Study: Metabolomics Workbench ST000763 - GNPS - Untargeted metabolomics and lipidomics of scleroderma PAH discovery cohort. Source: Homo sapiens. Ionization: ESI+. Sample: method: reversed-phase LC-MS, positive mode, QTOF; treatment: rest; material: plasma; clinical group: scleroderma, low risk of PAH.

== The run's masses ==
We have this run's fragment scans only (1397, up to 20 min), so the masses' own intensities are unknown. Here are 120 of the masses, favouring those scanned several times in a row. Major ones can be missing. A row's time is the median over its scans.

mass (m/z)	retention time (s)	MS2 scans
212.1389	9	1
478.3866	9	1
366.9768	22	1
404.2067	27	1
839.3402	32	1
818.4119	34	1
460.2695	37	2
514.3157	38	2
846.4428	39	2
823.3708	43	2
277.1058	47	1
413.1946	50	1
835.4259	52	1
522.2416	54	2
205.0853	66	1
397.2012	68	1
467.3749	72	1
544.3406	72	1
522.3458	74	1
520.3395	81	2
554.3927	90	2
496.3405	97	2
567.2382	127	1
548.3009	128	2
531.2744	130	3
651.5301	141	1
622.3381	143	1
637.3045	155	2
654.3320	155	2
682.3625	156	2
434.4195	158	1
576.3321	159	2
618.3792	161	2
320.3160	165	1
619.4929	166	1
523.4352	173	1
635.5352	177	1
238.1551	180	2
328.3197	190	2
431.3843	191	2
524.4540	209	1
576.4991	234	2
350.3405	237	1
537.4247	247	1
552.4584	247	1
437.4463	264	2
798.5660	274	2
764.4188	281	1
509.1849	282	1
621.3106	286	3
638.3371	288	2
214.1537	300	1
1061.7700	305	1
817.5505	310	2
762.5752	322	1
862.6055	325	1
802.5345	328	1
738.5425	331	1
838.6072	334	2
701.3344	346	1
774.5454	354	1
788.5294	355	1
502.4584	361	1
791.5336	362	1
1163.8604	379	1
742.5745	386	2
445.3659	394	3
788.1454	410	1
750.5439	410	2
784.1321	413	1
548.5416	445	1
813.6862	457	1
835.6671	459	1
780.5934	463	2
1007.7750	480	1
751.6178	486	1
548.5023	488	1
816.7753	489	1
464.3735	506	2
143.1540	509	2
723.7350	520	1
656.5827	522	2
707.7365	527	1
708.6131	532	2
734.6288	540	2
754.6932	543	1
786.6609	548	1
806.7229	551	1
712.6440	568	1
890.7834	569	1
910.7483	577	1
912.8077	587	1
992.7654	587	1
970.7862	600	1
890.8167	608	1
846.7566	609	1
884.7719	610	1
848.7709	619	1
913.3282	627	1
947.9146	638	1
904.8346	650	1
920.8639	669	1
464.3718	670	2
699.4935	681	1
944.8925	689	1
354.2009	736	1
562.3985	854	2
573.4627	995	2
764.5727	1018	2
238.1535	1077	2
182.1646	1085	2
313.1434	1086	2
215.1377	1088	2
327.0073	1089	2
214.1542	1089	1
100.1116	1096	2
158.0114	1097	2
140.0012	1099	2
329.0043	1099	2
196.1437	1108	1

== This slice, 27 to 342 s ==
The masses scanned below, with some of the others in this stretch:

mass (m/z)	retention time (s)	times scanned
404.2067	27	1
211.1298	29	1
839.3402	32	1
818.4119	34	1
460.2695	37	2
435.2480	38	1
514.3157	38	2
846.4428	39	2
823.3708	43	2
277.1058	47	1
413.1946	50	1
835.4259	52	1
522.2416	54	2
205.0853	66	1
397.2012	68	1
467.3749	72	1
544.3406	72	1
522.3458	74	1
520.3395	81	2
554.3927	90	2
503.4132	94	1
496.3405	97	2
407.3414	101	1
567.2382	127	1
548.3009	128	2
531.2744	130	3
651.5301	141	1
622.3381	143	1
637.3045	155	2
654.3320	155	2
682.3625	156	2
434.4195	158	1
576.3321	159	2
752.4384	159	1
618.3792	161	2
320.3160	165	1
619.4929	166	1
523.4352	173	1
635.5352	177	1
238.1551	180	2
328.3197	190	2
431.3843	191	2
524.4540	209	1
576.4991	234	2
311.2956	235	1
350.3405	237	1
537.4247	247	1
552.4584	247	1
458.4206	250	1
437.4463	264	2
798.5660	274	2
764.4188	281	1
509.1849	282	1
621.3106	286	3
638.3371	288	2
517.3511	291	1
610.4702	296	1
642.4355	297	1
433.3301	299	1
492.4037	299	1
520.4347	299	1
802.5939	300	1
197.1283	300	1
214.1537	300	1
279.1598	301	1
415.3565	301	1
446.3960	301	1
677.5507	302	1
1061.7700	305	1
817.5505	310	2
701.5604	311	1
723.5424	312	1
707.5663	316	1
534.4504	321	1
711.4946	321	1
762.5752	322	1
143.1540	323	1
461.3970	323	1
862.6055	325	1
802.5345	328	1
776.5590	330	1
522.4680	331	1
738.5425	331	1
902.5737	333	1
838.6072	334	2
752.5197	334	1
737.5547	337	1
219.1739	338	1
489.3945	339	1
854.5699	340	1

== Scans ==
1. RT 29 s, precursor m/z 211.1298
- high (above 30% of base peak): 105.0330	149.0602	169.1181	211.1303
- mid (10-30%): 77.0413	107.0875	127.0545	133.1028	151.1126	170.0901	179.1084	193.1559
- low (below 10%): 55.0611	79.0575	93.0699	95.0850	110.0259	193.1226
Neutral losses: C2H2O to 169.1181.

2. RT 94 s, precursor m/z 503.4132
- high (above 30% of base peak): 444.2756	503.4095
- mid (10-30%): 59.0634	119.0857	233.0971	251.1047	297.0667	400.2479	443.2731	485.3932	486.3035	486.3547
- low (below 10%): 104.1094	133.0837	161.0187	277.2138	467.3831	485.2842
Fragments with one fitting formula: 119.0857 C9H11+.

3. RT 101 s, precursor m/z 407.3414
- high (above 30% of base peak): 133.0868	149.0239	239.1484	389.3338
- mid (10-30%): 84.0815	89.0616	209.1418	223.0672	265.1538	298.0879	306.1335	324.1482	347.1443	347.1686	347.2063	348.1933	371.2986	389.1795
Fragments with one fitting formula: 133.0868 C6H13O3+, 84.0815 C5H10N+. Commonly read as 133.0868 (polyethylene glycol unit), 84.0815 (lysine or pipecolate immonium), though other structures fit.

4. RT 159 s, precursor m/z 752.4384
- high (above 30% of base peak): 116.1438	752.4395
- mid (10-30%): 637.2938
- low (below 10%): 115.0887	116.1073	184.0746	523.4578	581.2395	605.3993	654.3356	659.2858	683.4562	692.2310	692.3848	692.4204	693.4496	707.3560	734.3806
Neutral losses: C2H4O2 to 692.4204. Fragments with one fitting formula: 116.1438 C7H18N+, 116.1073 C6H14NO+.

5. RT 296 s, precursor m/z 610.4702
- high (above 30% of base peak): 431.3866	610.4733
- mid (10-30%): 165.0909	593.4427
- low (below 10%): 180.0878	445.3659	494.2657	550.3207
Neutral losses: NH3 to 593.4427. Formula candidates: C35H64NO7+ 0.46.

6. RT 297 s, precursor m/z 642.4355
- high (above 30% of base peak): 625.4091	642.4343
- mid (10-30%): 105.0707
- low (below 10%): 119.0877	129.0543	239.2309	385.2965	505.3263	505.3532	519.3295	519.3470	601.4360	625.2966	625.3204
Ion formula probably C38H60NO7+. (p = 0.51).
Chance of each structure for C38H56O7 [M+NH4]+: CCCCCCCCCCCCCCCC(=O)OCC(O)C1OC(c2ccc(C)cc2)OC2COC(c3ccc(C)cc3)OC21 (in silico): 0.10; something else: 0.90
Fragment ions: 105.0707 = C8H9+; 385.2965 = C22H41O5+; 505.3532 = C30H49O6+; 625.4091 = C38H57O7+; 642.4343 = precursor

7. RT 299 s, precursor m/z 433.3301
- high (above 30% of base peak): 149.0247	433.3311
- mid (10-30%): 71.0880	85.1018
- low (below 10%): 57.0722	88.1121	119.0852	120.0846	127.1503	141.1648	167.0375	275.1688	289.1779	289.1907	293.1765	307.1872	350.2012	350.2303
Ion formula probably C27H45O4+. A better scan would help confirm this.

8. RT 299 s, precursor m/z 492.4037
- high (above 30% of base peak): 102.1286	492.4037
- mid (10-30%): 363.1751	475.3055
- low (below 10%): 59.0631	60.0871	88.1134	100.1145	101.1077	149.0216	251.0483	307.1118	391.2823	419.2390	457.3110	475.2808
Fragments with one fitting formula: 102.1286 C6H16N+. Formula candidates: C30H54NO4+ 0.28.

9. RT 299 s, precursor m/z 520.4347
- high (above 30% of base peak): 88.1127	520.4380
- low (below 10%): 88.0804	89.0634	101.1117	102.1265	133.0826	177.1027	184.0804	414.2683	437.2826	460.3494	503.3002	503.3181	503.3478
Fragments with one fitting formula: 88.1127 C5H14N+. Formula candidates: C32H58NO4+ 0.14.

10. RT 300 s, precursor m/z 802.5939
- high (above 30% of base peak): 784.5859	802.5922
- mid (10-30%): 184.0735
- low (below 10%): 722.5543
Tentatively the lipid PC 36:2;O (C44H84NO9P, [M+H]+). (p = 0.54).
Fragment ions: 184.0735 = C5H15NO4P+; 784.5859 = C44H83NO8P+; 802.5922 = precursor

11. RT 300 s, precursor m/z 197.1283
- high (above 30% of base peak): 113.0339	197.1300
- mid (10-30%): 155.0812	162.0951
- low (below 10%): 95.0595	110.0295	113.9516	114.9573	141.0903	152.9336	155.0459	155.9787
C10H17N2O2+; most likely C10H16N2O2 as [M+H]+. No structure assigned. (p = 0.71).
Fragment ions: 95.0595 = C5H7N2+; 113.0339 = C4H5N2O2+; 155.0812 = C7H11N2O2+; 197.1300 = precursor

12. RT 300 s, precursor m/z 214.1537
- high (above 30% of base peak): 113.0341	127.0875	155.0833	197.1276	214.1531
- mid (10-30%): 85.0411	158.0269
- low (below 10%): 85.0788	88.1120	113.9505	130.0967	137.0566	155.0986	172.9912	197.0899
Neutral losses: NH3 to 197.1276. Fragments with one fitting formula: 130.0967 C5H12N3O+, 113.0341 C4H5N2O2+.

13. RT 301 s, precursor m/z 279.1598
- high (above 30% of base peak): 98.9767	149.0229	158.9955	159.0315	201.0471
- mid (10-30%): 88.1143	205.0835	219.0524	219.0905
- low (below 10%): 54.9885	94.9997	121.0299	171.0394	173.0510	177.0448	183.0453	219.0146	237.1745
Ion formula probably C16H23O4+. Possibly formed in the source. Some main peaks are unassigned, so the spectrum may be mixed.

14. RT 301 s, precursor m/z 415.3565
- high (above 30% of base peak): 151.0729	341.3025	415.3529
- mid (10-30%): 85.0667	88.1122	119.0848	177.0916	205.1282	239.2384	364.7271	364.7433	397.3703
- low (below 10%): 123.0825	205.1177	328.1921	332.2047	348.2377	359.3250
Composition C28H47O2+; not identified further. A better scan would help confirm this.

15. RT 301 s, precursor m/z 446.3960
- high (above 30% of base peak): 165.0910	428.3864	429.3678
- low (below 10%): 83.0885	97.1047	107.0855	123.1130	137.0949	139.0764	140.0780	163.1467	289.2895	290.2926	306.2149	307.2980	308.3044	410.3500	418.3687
Neutral losses: NH3 to 429.3678, H2O to 428.3864. Formula candidates: C24H52N3O4+ 0.30.

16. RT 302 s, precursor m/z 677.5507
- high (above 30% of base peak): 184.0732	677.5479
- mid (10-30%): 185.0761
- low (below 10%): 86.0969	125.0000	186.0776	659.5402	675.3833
Likely the lipid SM 32:1;O2 (C37H75N2O6P, [M+H]+). The selected precursor is its M+2 isotope peak. (p = 0.88)

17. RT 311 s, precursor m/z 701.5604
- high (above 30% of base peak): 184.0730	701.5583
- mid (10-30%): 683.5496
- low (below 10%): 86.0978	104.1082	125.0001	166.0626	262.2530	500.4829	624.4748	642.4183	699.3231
Lipid: SM 34:2;O2 (C39H77N2O6P, [M+H]+).
Fragment ions: 125.0001 = C2H6O4P+; 184.0730 = C5H15NO4P+; 683.5496 = C39H76N2O5P+; 701.5583 = precursor

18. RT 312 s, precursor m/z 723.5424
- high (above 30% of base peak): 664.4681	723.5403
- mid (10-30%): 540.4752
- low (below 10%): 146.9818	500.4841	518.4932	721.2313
Comes out with scan 17, and together they fit one molecule, C39H77N2O6P, as [M+H]+ there and [M+Na]+ here. Tentatively the lipid SM 34:2;O2 (C39H77N2O6P, [M+Na]+). (p = 0.55).
Fragment ions: 664.4681 = C36H68NNaO6P+; 723.5403 = precursor

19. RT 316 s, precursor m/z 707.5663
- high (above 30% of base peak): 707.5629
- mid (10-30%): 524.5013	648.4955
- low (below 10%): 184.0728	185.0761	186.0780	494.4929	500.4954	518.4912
Neutral losses: C3H9N to 648.4955. Formula candidates: C38H80N2O7P+ 0.14.

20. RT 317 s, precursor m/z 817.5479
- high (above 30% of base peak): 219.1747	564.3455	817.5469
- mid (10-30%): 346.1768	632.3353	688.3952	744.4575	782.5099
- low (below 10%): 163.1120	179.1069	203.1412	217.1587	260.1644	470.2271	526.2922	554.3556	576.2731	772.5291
C48H73N4O7+; most likely C48H69N3O7 as [M+NH4]+. No structure assigned. (p = 0.74).
Chance of each structure for C48H69N3O7 [M+NH4]+: CC(C)(C)c1cc(Cn2c(=O)n(Cc3cc(C(C)(C)C)c(O)c(C(C)(C)C)c3)c(=O)n(C(O)c3cc(C(C)(C)C)c(O)c(C(C)(C)C)c3)c2=O)cc(C(C)(C)C)c1O (in silico): 0.12; CC(C)(C)c1cc(Cn2c(=O)n(Cc3cc(C(C)(C)C)c(O)c(C(C)(C)C)c3)c(=O)n(Cc3cc(C(C)(C)C)c(O)c(C(C)(C)CO)c3)c2=O)cc(C(C)(C)C)c1O (in silico): 0.04; something else: 0.84
Fragment ions: 163.1120 = C11H15O+; 217.1587 = C15H21O+; 219.1747 = C15H23O+; 260.1644 = C16H22NO2+; 346.1768 = C18H24N3O4+; 564.3455 = C33H46N3O5+; 632.3353 = C36H46N3O7+; 688.3952 = C40H54N3O7+; 744.4575 = C44H62N3O7+; 772.5291 = C47H70N3O6+; 782.5099 = C48H68N3O6+; 817.5469 = precursor

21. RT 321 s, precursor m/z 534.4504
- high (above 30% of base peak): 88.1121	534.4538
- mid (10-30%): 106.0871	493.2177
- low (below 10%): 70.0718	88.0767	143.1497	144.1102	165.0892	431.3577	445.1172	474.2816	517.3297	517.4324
Fragments with one fitting formula: 106.0871 C4H12NO2+, 88.1121 C5H14N+.

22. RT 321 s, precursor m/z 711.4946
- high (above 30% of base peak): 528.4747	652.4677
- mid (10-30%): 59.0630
Ion formula probably C42H67N2O7+. This ion alone may not settle the call. (p = 0.84).
Fragment ions: 652.4677 = C41H64O6+•

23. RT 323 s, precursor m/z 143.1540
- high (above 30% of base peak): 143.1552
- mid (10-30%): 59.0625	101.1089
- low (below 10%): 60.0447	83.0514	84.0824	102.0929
Ion formula probably C8H19N2+. This spectrum alone may not be enough to confirm it.

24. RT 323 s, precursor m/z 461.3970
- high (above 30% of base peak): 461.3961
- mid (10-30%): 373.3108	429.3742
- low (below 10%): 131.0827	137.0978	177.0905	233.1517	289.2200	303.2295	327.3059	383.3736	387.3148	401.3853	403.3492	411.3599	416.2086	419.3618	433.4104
Ion formula probably C30H53O3+. A better scan would help confirm this.

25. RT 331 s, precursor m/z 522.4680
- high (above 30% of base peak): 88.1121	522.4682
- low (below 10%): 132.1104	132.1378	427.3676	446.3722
Fragments with one fitting formula: 132.1378 C7H18NO+, 88.1121 C5H14N+. Formula candidates: C36H60NO+ 0.45.

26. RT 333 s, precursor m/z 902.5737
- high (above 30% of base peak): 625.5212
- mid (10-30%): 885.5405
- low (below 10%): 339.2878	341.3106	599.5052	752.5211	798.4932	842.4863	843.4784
Lipid: PI 38:5 (C47H81O13P, [M+NH4]+).
Fragment ions: 599.5052 = C39H67O4+; 625.5212 = C41H69O4+

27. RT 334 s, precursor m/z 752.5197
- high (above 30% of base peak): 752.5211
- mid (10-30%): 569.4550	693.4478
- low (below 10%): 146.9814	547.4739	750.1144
C40H76NNaO8P+; most likely C40H76NO8P as [M+Na]+. No structure assigned. (p = 0.98).
Fragment ions: 146.9814 = C2H5NaO4P+; 547.4739 = C35H63O4+; 693.4478 = C37H67NaO8P+; 752.5211 = precursor

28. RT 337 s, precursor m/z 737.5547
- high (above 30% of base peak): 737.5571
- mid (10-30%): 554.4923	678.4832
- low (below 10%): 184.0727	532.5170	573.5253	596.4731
C40H79N2NaO6P+; most likely C40H79N2O6P as [M+Na]+. No structure assigned. (p = 0.99).
Fragment ions: 678.4832 = C37H70NNaO6P+; 737.5571 = precursor

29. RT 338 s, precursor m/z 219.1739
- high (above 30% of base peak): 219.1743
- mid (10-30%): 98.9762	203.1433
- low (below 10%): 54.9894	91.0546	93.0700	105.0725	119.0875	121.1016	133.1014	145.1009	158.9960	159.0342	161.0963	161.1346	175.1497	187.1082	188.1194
Composition C15H23O+; not identified further. (p = 1.00).
Fragment ions: 91.0546 = C7H7+; 93.0700 = C7H9+; 121.1016 = C9H13+; 133.1014 = C10H13+; 145.1009 = C11H13+; 161.0963 = C11H13O+; 203.1433 = C14H19O+; 219.1743 = precursor

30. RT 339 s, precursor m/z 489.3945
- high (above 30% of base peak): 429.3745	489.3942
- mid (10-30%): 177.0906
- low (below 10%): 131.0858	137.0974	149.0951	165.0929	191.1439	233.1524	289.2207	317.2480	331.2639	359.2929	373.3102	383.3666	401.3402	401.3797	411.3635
Composition C31H53O4+; not identified further. (p = 0.98).
Fragment ions: 131.0858 = C10H11+; 177.0906 = C11H13O2+; 191.1439 = C13H19O+; 317.2480 = C21H33O2+; 373.3102 = C25H41O2+; 401.3797 = C28H49O+; 411.3635 = C29H47O+; 429.3745 = C29H49O2+; 489.3942 = precursor

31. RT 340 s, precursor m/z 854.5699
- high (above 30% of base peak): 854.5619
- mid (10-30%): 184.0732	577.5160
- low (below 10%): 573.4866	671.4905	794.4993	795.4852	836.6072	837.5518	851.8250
Lipid: PC 42:10 (C50H80NO8P, [M+H]+).
Fragment ions: 184.0732 = C5H15NO4P+; 573.4866 = C37H65O4+; 854.5619 = precursor

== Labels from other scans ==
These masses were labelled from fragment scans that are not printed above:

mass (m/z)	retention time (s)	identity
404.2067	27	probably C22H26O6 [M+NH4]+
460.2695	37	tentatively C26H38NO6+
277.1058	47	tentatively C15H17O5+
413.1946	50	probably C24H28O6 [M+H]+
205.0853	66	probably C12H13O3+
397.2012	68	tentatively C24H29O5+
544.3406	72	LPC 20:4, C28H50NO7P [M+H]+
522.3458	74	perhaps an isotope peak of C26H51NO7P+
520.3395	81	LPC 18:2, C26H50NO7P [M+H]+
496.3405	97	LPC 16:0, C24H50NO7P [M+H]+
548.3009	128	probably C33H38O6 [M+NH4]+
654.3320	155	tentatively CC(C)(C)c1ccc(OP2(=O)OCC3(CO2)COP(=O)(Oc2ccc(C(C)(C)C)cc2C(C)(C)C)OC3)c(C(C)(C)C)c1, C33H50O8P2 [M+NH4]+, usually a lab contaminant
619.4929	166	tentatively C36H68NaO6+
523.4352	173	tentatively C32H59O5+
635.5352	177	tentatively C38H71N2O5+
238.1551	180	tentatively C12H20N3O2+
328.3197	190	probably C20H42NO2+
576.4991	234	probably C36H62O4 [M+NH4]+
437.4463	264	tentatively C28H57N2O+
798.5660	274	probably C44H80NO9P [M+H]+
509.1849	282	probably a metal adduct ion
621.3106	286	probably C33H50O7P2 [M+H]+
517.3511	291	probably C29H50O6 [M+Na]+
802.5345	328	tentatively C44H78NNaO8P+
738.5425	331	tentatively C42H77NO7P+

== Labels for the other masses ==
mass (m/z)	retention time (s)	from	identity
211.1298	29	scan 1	not assigned
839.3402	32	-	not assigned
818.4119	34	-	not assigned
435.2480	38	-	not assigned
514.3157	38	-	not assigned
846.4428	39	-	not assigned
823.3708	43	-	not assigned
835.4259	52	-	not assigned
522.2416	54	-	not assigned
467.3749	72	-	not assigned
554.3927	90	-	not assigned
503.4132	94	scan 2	not assigned
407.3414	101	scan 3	not assigned
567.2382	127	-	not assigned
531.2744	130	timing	probably [M+H]+ of the molecule that gives 548.3009 (C33H38O6)
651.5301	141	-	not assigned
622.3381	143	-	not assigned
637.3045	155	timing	probably [M+H]+ of the molecule that gives 654.3320 (C33H50O8P2), usually a lab contaminant
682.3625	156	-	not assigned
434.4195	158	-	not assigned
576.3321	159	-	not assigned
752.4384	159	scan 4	not assigned
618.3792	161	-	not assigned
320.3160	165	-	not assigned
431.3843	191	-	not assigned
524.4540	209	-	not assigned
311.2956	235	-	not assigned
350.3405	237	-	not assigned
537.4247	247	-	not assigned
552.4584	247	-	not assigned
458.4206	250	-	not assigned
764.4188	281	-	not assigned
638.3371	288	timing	probably [M+NH4]+ of the molecule that gives 621.3106 (C33H50O7P2)
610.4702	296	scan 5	not assigned
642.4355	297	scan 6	tentatively C38H60NO7+
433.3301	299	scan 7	tentatively C27H45O4+
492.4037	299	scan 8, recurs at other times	not assigned (perhaps background, or a peak's tail)
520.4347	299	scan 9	not assigned
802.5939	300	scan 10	tentatively PC 36:2;O, C44H84NO9P [M+H]+
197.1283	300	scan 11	probably C10H16N2O2 [M+H]+
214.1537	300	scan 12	not assigned
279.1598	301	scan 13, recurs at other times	tentatively C16H23O4+ (the spectrum may be mixed) (perhaps background, or a peak's tail)
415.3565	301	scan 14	probably C28H47O2+
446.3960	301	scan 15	not assigned
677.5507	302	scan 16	perhaps an isotope peak of C37H76N2O6P+
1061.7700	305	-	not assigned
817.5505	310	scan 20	probably C48H69N3O7 [M+NH4]+
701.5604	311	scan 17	SM 34:2;O2, C39H77N2O6P [M+H]+
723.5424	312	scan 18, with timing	probably [M+Na]+ of the molecule that gives 701.5604 (SM 34:2;O2)
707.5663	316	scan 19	not assigned
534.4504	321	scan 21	not assigned
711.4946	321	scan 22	tentatively C42H67N2O7+
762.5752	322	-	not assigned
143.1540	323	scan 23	tentatively C8H19N2+
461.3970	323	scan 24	tentatively C30H53O3+
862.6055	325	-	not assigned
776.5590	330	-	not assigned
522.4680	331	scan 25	not assigned
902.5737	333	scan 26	PI 38:5, C47H81O13P [M+NH4]+
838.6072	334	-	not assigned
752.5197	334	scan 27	probably C40H76NO8P [M+Na]+
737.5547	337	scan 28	probably C40H79N2O6P [M+Na]+
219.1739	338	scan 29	C15H23O+
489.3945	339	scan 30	C31H53O4+
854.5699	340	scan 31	PC 42:10, C50H80NO8P [M+H]+

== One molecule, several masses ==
- At 128 s, 2 masses probably come from one molecule, C33H38O6: 548.3009 [M+NH4]+ and 531.2744 [M+H]+.
- At 155 s, 2 masses probably come from one molecule, tentatively CC(C)(C)c1ccc(OP2(=O)OCC3(CO2)COP(=O)(Oc2ccc(C(C)(C)C)cc2C(C)(C)C)OC3)c(C(C)(C)C)c1 (C33H50O8P2), usually a lab contaminant: 654.3320 [M+NH4]+ and 637.3045 [M+H]+.
- At 286 s, 2 masses probably come from one molecule, C33H50O7P2: 621.3106 [M+H]+ and 638.3371 [M+NH4]+.
- At 311 s, 2 masses probably come from one molecule, SM 34:2;O2 (C39H77N2O6P): 701.5604 [M+H]+ and 723.5424 [M+Na]+.